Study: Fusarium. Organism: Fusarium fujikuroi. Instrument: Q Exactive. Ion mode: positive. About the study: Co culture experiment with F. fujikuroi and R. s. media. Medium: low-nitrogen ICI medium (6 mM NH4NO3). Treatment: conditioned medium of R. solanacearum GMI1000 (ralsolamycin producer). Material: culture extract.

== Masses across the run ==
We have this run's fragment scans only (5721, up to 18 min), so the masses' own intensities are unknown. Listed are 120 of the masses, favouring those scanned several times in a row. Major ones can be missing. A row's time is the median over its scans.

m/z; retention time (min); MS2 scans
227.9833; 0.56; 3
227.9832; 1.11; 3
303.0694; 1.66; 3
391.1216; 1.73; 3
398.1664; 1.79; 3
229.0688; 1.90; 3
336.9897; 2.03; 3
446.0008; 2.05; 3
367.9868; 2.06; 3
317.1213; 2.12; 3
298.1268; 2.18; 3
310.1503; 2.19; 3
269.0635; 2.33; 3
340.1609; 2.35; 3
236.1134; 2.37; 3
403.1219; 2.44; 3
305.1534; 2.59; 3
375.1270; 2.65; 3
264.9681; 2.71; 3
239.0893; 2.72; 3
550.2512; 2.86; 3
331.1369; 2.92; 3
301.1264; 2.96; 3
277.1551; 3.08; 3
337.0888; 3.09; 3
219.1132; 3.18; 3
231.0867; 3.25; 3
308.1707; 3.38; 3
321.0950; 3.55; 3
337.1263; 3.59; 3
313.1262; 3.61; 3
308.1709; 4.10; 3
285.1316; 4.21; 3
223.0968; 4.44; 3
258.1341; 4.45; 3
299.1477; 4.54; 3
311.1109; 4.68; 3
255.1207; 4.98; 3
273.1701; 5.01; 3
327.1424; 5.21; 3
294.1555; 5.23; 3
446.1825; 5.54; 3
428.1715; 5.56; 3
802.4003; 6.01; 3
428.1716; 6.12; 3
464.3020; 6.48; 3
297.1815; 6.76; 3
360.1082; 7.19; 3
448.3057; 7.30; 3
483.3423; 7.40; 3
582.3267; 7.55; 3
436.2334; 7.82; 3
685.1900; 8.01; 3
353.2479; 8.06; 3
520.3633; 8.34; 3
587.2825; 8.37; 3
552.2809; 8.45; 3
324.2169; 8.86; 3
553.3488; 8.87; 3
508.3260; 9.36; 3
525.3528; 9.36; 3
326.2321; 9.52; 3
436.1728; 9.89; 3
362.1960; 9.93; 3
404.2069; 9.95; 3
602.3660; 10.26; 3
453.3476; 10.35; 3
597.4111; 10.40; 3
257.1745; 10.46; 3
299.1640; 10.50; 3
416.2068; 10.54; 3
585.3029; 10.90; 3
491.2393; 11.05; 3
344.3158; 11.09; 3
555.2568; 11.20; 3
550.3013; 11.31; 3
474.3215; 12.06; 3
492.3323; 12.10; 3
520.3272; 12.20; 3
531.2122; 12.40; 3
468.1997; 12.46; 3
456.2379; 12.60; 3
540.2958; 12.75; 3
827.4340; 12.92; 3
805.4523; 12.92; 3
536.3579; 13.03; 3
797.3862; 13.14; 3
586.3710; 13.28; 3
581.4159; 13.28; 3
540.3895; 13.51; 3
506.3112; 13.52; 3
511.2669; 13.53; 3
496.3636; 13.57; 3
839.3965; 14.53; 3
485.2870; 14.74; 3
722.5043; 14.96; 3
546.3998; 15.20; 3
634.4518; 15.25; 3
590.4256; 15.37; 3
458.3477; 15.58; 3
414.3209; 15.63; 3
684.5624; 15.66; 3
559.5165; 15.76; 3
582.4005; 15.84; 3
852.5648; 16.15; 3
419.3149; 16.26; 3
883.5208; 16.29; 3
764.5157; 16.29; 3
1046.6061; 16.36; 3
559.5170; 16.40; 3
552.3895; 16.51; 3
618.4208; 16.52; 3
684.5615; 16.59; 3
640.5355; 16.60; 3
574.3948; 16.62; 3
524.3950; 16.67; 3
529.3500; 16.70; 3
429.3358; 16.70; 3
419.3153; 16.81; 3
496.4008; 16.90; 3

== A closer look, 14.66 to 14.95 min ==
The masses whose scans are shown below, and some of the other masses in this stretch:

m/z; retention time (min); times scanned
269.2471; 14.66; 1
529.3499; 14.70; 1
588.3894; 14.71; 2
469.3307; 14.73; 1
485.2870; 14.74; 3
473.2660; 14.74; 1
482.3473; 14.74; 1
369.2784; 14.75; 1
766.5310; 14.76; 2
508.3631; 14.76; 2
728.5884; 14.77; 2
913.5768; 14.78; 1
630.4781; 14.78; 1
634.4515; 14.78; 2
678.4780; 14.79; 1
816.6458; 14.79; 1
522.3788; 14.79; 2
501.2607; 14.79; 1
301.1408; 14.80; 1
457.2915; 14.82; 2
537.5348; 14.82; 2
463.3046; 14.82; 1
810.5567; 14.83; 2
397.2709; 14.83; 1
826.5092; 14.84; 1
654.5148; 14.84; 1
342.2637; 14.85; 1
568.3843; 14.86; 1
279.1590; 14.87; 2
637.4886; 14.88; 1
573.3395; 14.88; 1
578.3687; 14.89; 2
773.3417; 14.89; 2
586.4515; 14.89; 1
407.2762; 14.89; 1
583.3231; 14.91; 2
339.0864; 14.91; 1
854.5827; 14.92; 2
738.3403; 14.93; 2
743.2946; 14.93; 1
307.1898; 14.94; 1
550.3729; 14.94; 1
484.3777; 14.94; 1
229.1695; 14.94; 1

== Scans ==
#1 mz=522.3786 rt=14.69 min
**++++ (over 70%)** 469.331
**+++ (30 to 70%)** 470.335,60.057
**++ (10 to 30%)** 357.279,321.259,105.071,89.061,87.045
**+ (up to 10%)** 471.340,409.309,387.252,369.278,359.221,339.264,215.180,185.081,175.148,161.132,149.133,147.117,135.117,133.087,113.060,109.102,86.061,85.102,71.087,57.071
Likely formula C30H48O6 ([M+NH4]+, ion C30H52NO6+).
Fragment ions: 469.331 = C30H45O4+ loss of 2 H2O + NH3; 357.279 = C24H37O2+; 215.180 = C16H23+; 185.081 = C9H13O4+; 175.148 = C13H19+; 161.132 = C12H17+; 149.133 = C11H17+; 147.117 = C11H15+; 135.117 = C10H15+; 113.060 = C6H9O2+; 109.102 = C8H13+; 105.071 = C8H9+; 87.045 = C4H7O2+; 85.102 = C6H13+; 71.087 = C5H11+

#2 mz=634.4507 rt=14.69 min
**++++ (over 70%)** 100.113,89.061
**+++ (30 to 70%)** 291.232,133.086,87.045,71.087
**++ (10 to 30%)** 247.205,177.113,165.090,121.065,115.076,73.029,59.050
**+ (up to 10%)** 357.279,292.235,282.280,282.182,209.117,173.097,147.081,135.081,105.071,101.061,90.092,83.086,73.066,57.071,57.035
Ion formula C33H64NO10+; adduct and structure open.
Fragment ions: 291.232 = C19H31O2+; 282.280 = C18H36NO+; 247.205 = C17H27O+; 177.113 = C8H17O4+; 173.097 = C12H13O+; 147.081 = C10H11O+; 135.081 = C9H11O+; 133.086 = C6H13O3+; 121.065 = C8H9O+; 115.076 = C6H11O2+; 105.071 = C8H9+; 89.061 = C4H9O2+; 87.045 = C4H7O2+; 83.086 = C6H11+; 73.066 = C4H9O+; 73.029 = C3H5O2+; 71.087 = C5H11+; 59.050 = C3H7O+

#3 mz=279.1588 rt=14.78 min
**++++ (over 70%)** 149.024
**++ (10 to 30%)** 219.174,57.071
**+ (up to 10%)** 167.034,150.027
[M+H]+ of C16H22O4; a weak lead is Dibutyl phthalate, CCCCOC(=O)c1ccccc1C(=O)OCCCC or something close to it.
Fragment ions: 149.024 = C8H5O3+; 57.071 = C4H9+

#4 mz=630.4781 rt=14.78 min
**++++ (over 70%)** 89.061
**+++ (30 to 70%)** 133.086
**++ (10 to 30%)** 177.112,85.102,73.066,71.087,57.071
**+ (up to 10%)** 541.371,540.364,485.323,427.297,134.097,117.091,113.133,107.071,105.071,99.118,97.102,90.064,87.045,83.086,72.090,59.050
[M+NH4]+ of C31H64O11; a weak lead is CCCCCCCCCCCOCCOCCOCCOCCOCCOCCOCCOCCOCCOCCO or something close to it.
Fragment ions: 177.112 = C8H17O4+; 133.086 = C6H13O3+; 117.091 = C6H13O2+; 105.071 = C8H9+; 99.118 = C7H15+; 89.061 = C4H9O2+; 87.045 = C4H7O2+; 85.102 = C6H13+; 73.066 = C4H9O+; 71.087 = C5H11+; 57.071 = C4H9+

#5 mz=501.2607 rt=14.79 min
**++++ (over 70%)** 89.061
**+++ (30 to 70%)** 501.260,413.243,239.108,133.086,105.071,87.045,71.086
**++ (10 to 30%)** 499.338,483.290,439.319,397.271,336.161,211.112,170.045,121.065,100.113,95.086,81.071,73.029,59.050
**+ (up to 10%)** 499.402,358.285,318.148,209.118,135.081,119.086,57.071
Small ions: 119.086 C9H11+, 105.071 C8H9+, 100.113 C6H14N+, 95.086 C7H11+, 89.061 C4H9O2+, 87.045 C4H7O2+, 81.071 C6H9+, 73.029 C3H5O2+, 71.086 C5H11+. Commonly read as 89.061 (polyethylene glycol unit), though other structures fit. No confident formula. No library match.

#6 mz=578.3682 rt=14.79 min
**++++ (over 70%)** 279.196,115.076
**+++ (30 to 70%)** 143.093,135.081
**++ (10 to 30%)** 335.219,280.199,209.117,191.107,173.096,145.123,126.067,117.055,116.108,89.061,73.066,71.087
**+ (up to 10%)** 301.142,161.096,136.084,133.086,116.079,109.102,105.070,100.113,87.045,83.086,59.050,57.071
Best ion formula, uncertain: C32H52NO8+. Another ion of the same compound would help confirm this.
Fragment ions: 279.196 = C17H27O3+; 209.117 = C12H17O3+; 191.107 = C12H15O2+; 173.096 = C12H13O+; 161.096 = C11H13O+; 145.123 = C8H17O2+; 135.081 = C9H11O+; 117.055 = C5H9O3+; 115.076 = C6H11O2+; 109.102 = C8H13+; 105.070 = C8H9+; 87.045 = C4H7O2+; 83.086 = C6H11+; 73.066 = C4H9O+; 71.087 = C5H11+; 59.050 = C3H7O+; 57.071 = C4H9+

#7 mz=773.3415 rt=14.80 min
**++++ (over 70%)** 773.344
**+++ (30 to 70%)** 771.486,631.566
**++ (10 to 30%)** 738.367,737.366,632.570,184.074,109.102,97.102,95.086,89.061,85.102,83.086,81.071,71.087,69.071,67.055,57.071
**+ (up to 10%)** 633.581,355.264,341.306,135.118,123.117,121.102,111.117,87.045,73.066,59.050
Mass differences fit HCl to 737.366. Small ions: 135.118 C10H15+, 123.117 C9H15+, 121.102 C9H13+, 111.117 C8H15+, 109.102 C8H13+, 97.102 C7H13+, 95.086 C7H11+, 89.061 C4H9O2+, 87.045 C4H7O2+, 85.102 C6H13+, 83.086 C6H11+, 81.071 C6H9+, 73.066 C4H9O+, 67.055 C5H7+. Commonly read as 89.061 (polyethylene glycol unit), though other structures fit. No confident formula. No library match.

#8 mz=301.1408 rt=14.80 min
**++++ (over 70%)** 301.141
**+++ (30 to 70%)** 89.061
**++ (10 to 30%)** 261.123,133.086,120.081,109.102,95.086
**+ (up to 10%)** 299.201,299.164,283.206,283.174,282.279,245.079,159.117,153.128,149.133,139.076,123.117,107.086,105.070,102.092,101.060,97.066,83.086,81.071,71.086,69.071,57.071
Comes out with scan 3, and the two masses fit one molecule, C16H22O4, as [M+H]+ there and [M+Na]+ here. From this scan alone: Mass differences fit C4H8 to 245.079. Small ions: 159.117 C12H15+, 149.133 C11H17+, 133.086 C6H13O3+, 123.117 C9H15+, 120.081 C8H10N+, 109.102 C8H13+, 107.086 C8H11+, 105.070 C8H9+, 102.092 C5H12NO+, 101.060 C5H9O2+, 97.066 C6H9O+, 95.086 C7H11+, 89.061 C4H9O2+, 83.086 C6H11+, 81.071 C6H9+, 71.086 C5H11+, 69.071 C5H9+. Commonly read as 133.086 (polyethylene glycol unit), 120.081 (phenylalanine immonium), 89.061 (polyethylene glycol unit), though other structures fit. No confident formula. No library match.

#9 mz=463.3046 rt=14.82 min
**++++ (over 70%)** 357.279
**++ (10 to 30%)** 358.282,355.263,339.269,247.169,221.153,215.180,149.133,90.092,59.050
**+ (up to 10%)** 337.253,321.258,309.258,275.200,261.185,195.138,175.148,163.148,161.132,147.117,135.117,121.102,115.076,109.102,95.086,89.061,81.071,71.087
Best ion formula, uncertain: C27H43O6+.
Fragment ions: 357.279 = C24H37O2+; 355.263 = C24H35O2+; 339.269 = C24H35O+; 337.253 = C24H33O+; 321.258 = C24H33+; 309.258 = C23H33+; 261.185 = C17H25O2+; 247.169 = C16H23O2+; 221.153 = C14H21O2+; 215.180 = C16H23+; 195.138 = C12H19O2+; 175.148 = C13H19+; 163.148 = C12H19+; 161.132 = C12H17+; 149.133 = C11H17+; 147.117 = C11H15+; 135.117 = C10H15+; 121.102 = C9H13+; 115.076 = C6H11O2+; 109.102 = C8H13+; 95.086 = C7H11+; 81.071 = C6H9+; 71.087 = C5H11+; 59.050 = C3H7O+

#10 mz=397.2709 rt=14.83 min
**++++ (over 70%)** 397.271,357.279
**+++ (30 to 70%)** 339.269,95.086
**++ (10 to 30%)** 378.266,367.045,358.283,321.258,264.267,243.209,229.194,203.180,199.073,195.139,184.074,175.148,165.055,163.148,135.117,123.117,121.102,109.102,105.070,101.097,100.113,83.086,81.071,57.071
Best ion formula, uncertain: C24H38NaO3+.
Fragment ions: 397.271 = C24H38NaO3+ precursor; 339.269 = C24H35O+; 321.258 = C24H33+; 203.180 = C15H23+; 199.073 = C11H12NaO2+; 195.139 = C12H19O2+; 175.148 = C13H19+; 165.055 = C9H9O3+; 163.148 = C12H19+; 135.117 = C10H15+; 123.117 = C9H15+; 121.102 = C9H13+; 109.102 = C8H13+; 105.070 = C8H9+; 101.097 = C6H13O+; 95.086 = C7H11+; 83.086 = C6H11+; 81.071 = C6H9+

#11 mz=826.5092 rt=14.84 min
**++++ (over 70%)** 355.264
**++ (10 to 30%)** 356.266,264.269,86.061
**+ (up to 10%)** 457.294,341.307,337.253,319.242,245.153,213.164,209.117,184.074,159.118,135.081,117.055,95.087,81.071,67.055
Small ions: 117.055 C5H9O3+, 86.061 C4H8NO+. No confident formula. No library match.

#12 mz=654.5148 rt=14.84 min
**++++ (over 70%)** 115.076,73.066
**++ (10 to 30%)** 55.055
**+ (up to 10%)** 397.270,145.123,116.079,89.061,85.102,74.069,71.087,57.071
Best ion formula, uncertain: C34H72NO10+.
Fragment ions: 115.076 = C6H11O2+; 73.066 = C4H9O+; 55.055 = C4H7+

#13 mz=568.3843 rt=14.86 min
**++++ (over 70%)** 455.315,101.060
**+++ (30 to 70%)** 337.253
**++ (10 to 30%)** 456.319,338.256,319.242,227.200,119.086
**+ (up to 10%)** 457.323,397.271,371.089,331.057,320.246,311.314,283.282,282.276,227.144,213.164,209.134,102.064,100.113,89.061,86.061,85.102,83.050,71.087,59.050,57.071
Best ion formula, uncertain: C31H54NO8+.
Fragment ions: 455.315 = C29H43O4+; 227.200 = C14H27O2+; 227.144 = C16H19O+; 213.164 = C16H21+; 209.134 = C16H17+; 119.086 = C9H11+; 101.060 = C5H9O2+; 85.102 = C6H13+; 83.050 = C5H7O+; 71.087 = C5H11+; 59.050 = C3H7O+; 57.071 = C4H9+

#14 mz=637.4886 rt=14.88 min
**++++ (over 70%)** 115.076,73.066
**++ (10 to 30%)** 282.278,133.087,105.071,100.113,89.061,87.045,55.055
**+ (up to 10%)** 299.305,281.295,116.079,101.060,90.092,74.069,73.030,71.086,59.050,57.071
Best ion formula, uncertain: C34H69O10+.
Fragment ions: 115.076 = C6H11O2+; 105.071 = C8H9+; 87.045 = C4H7O2+; 73.066 = C4H9O+; 73.030 = C3H5O2+; 71.086 = C5H11+; 59.050 = C3H7O+

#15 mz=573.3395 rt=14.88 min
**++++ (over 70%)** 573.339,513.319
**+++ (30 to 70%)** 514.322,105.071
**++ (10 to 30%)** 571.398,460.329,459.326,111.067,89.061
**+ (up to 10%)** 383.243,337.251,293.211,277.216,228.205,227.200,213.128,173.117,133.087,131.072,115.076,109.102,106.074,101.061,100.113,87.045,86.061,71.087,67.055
Best ion formula, uncertain: C31H50NaO8+.
Fragment ions: 573.339 = C31H50NaO8+ precursor; 513.319 = C29H46NaO6+ loss of C2H4O2; 337.251 = C22H34NaO+; 277.216 = C18H29O2+; 227.200 = C14H27O2+; 173.117 = C9H17O3+; 131.072 = C6H11O3+; 115.076 = C6H11O2+; 109.102 = C8H13+; 105.071 = C8H9+; 101.061 = C5H9O2+; 87.045 = C4H7O2+; 71.087 = C5H11+; 67.055 = C5H7+
Possible structures for C31H50O8 [M+Na]+ (probability): 0.14 CC(=O)OC1CC2(C)C(CC(O)C3C4(C)CCC(O)C(C)C4CCC32C)C1=C(CCC(O)C(C)(C)O)C(=O)O; 0.86 not listed

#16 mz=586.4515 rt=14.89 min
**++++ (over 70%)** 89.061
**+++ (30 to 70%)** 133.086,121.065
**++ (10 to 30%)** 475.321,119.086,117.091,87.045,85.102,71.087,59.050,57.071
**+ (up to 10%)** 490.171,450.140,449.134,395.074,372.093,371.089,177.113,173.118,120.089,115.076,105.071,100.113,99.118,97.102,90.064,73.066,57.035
[M+NH4]+ of C29H60O10; a weak lead is CCCCCCCCCCCOCCOCCOCCOCCOCCOCCOCCOCCOCCO or something close to it. Class: Organooxygen compounds.
Fragment ions: 177.113 = C8H17O4+; 173.118 = C9H17O3+; 133.086 = C6H13O3+; 121.065 = C8H9O+; 119.086 = C9H11+; 117.091 = C6H13O2+; 115.076 = C6H11O2+; 105.071 = C8H9+; 99.118 = C7H15+; 97.102 = C7H13+; 89.061 = C4H9O2+; 87.045 = C4H7O2+; 85.102 = C6H13+; 73.066 = C4H9O+; 71.087 = C5H11+; 59.050 = C3H7O+
Possible structures for C29H60O10 [M+NH4]+ (probability): 0.26 CCCCCCCCCCCOCCOCCOCCOCCOCCOCCOCCOCCOCCO; 0.74 not listed

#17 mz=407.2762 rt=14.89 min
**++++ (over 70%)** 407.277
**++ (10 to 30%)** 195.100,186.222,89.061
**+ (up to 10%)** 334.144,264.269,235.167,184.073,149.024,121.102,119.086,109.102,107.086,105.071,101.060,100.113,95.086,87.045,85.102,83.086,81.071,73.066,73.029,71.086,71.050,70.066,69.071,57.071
Small ions: 121.102 C9H13+, 119.086 C9H11+, 109.102 C8H13+, 107.086 C8H11+, 105.071 C8H9+, 101.060 C5H9O2+, 100.113 C6H14N+, 95.086 C7H11+, 89.061 C4H9O2+, 87.045 C4H7O2+, 85.102 C6H13+, 83.086 C6H11+, 81.071 C6H9+, 73.066 C4H9O+, 73.029 C3H5O2+, 71.086 C5H11+, 71.050 C4H7O+, 70.066 C4H8N+, 69.071 C5H9+. Commonly read as 89.061 (polyethylene glycol unit), though other structures fit. No confident formula. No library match.

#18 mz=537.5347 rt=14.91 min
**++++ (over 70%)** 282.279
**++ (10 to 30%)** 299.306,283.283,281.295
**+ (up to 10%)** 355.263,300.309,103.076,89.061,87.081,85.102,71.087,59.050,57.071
[M+H]+ of C34H68N2O2; a weak lead is N-[2-(hexadecanoylamino)ethyl]hexadecanamide, CCCCCCCCCCCCCCCC(=O)NCCNC(=O)CCCCCCCCCCCCCCC or something close to it. Class: Fatty Acyls.
Fragment ions: 299.306 = C18H39N2O+; 282.279 = C18H36NO+; 281.295 = C18H37N2+; 85.102 = C6H13+; 71.087 = C5H11+; 59.050 = C3H7O+; 57.071 = C4H9+

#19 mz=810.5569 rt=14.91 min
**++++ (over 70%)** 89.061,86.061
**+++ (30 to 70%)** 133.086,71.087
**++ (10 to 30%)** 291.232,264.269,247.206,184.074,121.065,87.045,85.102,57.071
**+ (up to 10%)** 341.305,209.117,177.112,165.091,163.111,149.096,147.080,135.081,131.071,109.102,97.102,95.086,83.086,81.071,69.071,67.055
Best ion formula, uncertain: C41H80NO14+. A better scan would help confirm this.
Fragment ions: 341.305 = C21H41O3+; 291.232 = C19H31O2+; 264.269 = C18H34N+; 247.206 = C17H27O+; 209.117 = C12H17O3+; 177.112 = C8H17O4+; 165.091 = C10H13O2+; 163.111 = C11H15O+; 149.096 = C10H13O+; 147.080 = C10H11O+; 135.081 = C9H11O+; 133.086 = C6H13O3+; 131.071 = C6H11O3+; 121.065 = C8H9O+; 109.102 = C8H13+; 97.102 = C7H13+; 95.086 = C7H11+; 89.061 = C4H9O2+; 87.045 = C4H7O2+; 85.102 = C6H13+; 83.086 = C6H11+; 81.071 = C6H9+; 71.087 = C5H11+; 69.071 = C5H9+; 67.055 = C5H7+; 57.071 = C4H9+

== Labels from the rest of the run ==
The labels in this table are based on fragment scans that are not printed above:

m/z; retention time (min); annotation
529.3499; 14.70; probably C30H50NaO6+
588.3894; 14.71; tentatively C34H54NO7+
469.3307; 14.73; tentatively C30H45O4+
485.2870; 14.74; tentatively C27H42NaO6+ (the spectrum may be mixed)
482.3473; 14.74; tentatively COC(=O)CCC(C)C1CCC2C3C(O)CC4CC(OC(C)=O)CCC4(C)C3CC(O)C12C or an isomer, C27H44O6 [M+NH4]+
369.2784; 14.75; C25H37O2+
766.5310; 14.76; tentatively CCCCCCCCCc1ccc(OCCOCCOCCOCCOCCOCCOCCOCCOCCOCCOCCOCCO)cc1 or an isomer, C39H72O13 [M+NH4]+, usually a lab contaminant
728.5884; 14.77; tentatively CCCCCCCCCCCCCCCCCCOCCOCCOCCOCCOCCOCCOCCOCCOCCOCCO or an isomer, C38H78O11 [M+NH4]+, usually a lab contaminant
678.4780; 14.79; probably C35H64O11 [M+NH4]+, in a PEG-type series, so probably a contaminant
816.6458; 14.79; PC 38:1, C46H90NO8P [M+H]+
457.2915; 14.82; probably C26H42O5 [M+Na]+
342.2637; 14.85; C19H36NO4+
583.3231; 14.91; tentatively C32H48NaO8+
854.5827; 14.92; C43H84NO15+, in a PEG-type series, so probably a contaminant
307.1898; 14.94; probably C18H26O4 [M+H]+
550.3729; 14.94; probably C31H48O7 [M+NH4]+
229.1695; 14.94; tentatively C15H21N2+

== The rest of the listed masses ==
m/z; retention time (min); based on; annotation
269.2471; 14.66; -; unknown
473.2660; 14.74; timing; probably [M+K]+ of the molecule that gives 457.2915 (C26H42O5)
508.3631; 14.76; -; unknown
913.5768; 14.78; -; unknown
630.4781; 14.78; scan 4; tentatively CCCCCCCCCCCOCCOCCOCCOCCOCCOCCOCCOCCOCCOCCO or an isomer, C31H64O11 [M+NH4]+, usually a lab contaminant
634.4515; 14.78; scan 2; C33H64NO10+, in a PEG-type series, so probably a contaminant
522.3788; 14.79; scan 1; probably C30H48O6 [M+NH4]+
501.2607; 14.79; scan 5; unknown
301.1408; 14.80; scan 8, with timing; probably [M+Na]+ of the molecule that gives 279.1590 (tentatively Dibutyl phthalate or an isomer), usually a lab contaminant
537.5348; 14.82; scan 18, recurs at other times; tentatively N-[2-(hexadecanoylamino)ethyl]hexadecanamide or an isomer, C34H68N2O2 [M+H]+, usually a lab contaminant (perhaps background, or a peak's tail)
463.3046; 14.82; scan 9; tentatively C27H43O6+
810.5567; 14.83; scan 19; tentatively C41H80NO14+, in a PEG-type series, so probably a contaminant
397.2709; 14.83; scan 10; tentatively C24H38NaO3+
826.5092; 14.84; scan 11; unknown
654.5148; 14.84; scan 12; tentatively C34H72NO10+
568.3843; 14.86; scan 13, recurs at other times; tentatively C31H54NO8+ (perhaps background, or a peak's tail)
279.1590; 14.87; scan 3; tentatively Dibutyl phthalate or an isomer, C16H22O4 [M+H]+, usually a lab contaminant
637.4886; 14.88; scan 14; tentatively C34H69O10+
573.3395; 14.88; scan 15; tentatively C31H50NaO8+
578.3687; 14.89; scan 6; tentatively C32H52NO8+
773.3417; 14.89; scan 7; unknown
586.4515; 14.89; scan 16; tentatively CCCCCCCCCCCOCCOCCOCCOCCOCCOCCOCCOCCOCCO or an isomer, C29H60O10 [M+NH4]+, usually a lab contaminant
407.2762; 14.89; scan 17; unknown
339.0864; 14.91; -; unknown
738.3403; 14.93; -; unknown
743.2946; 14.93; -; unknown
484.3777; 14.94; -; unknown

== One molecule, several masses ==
- At 14.82 min, 2 masses probably come from one molecule, C26H42O5: 457.2915 [M+Na]+ and 473.2660 [M+K]+.
- At 14.87 min, 2 masses probably come from one molecule, tentatively Dibutyl phthalate or an isomer (C16H22O4), usually a lab contaminant: 279.1590 [M+H]+ and 301.1408 [M+Na]+.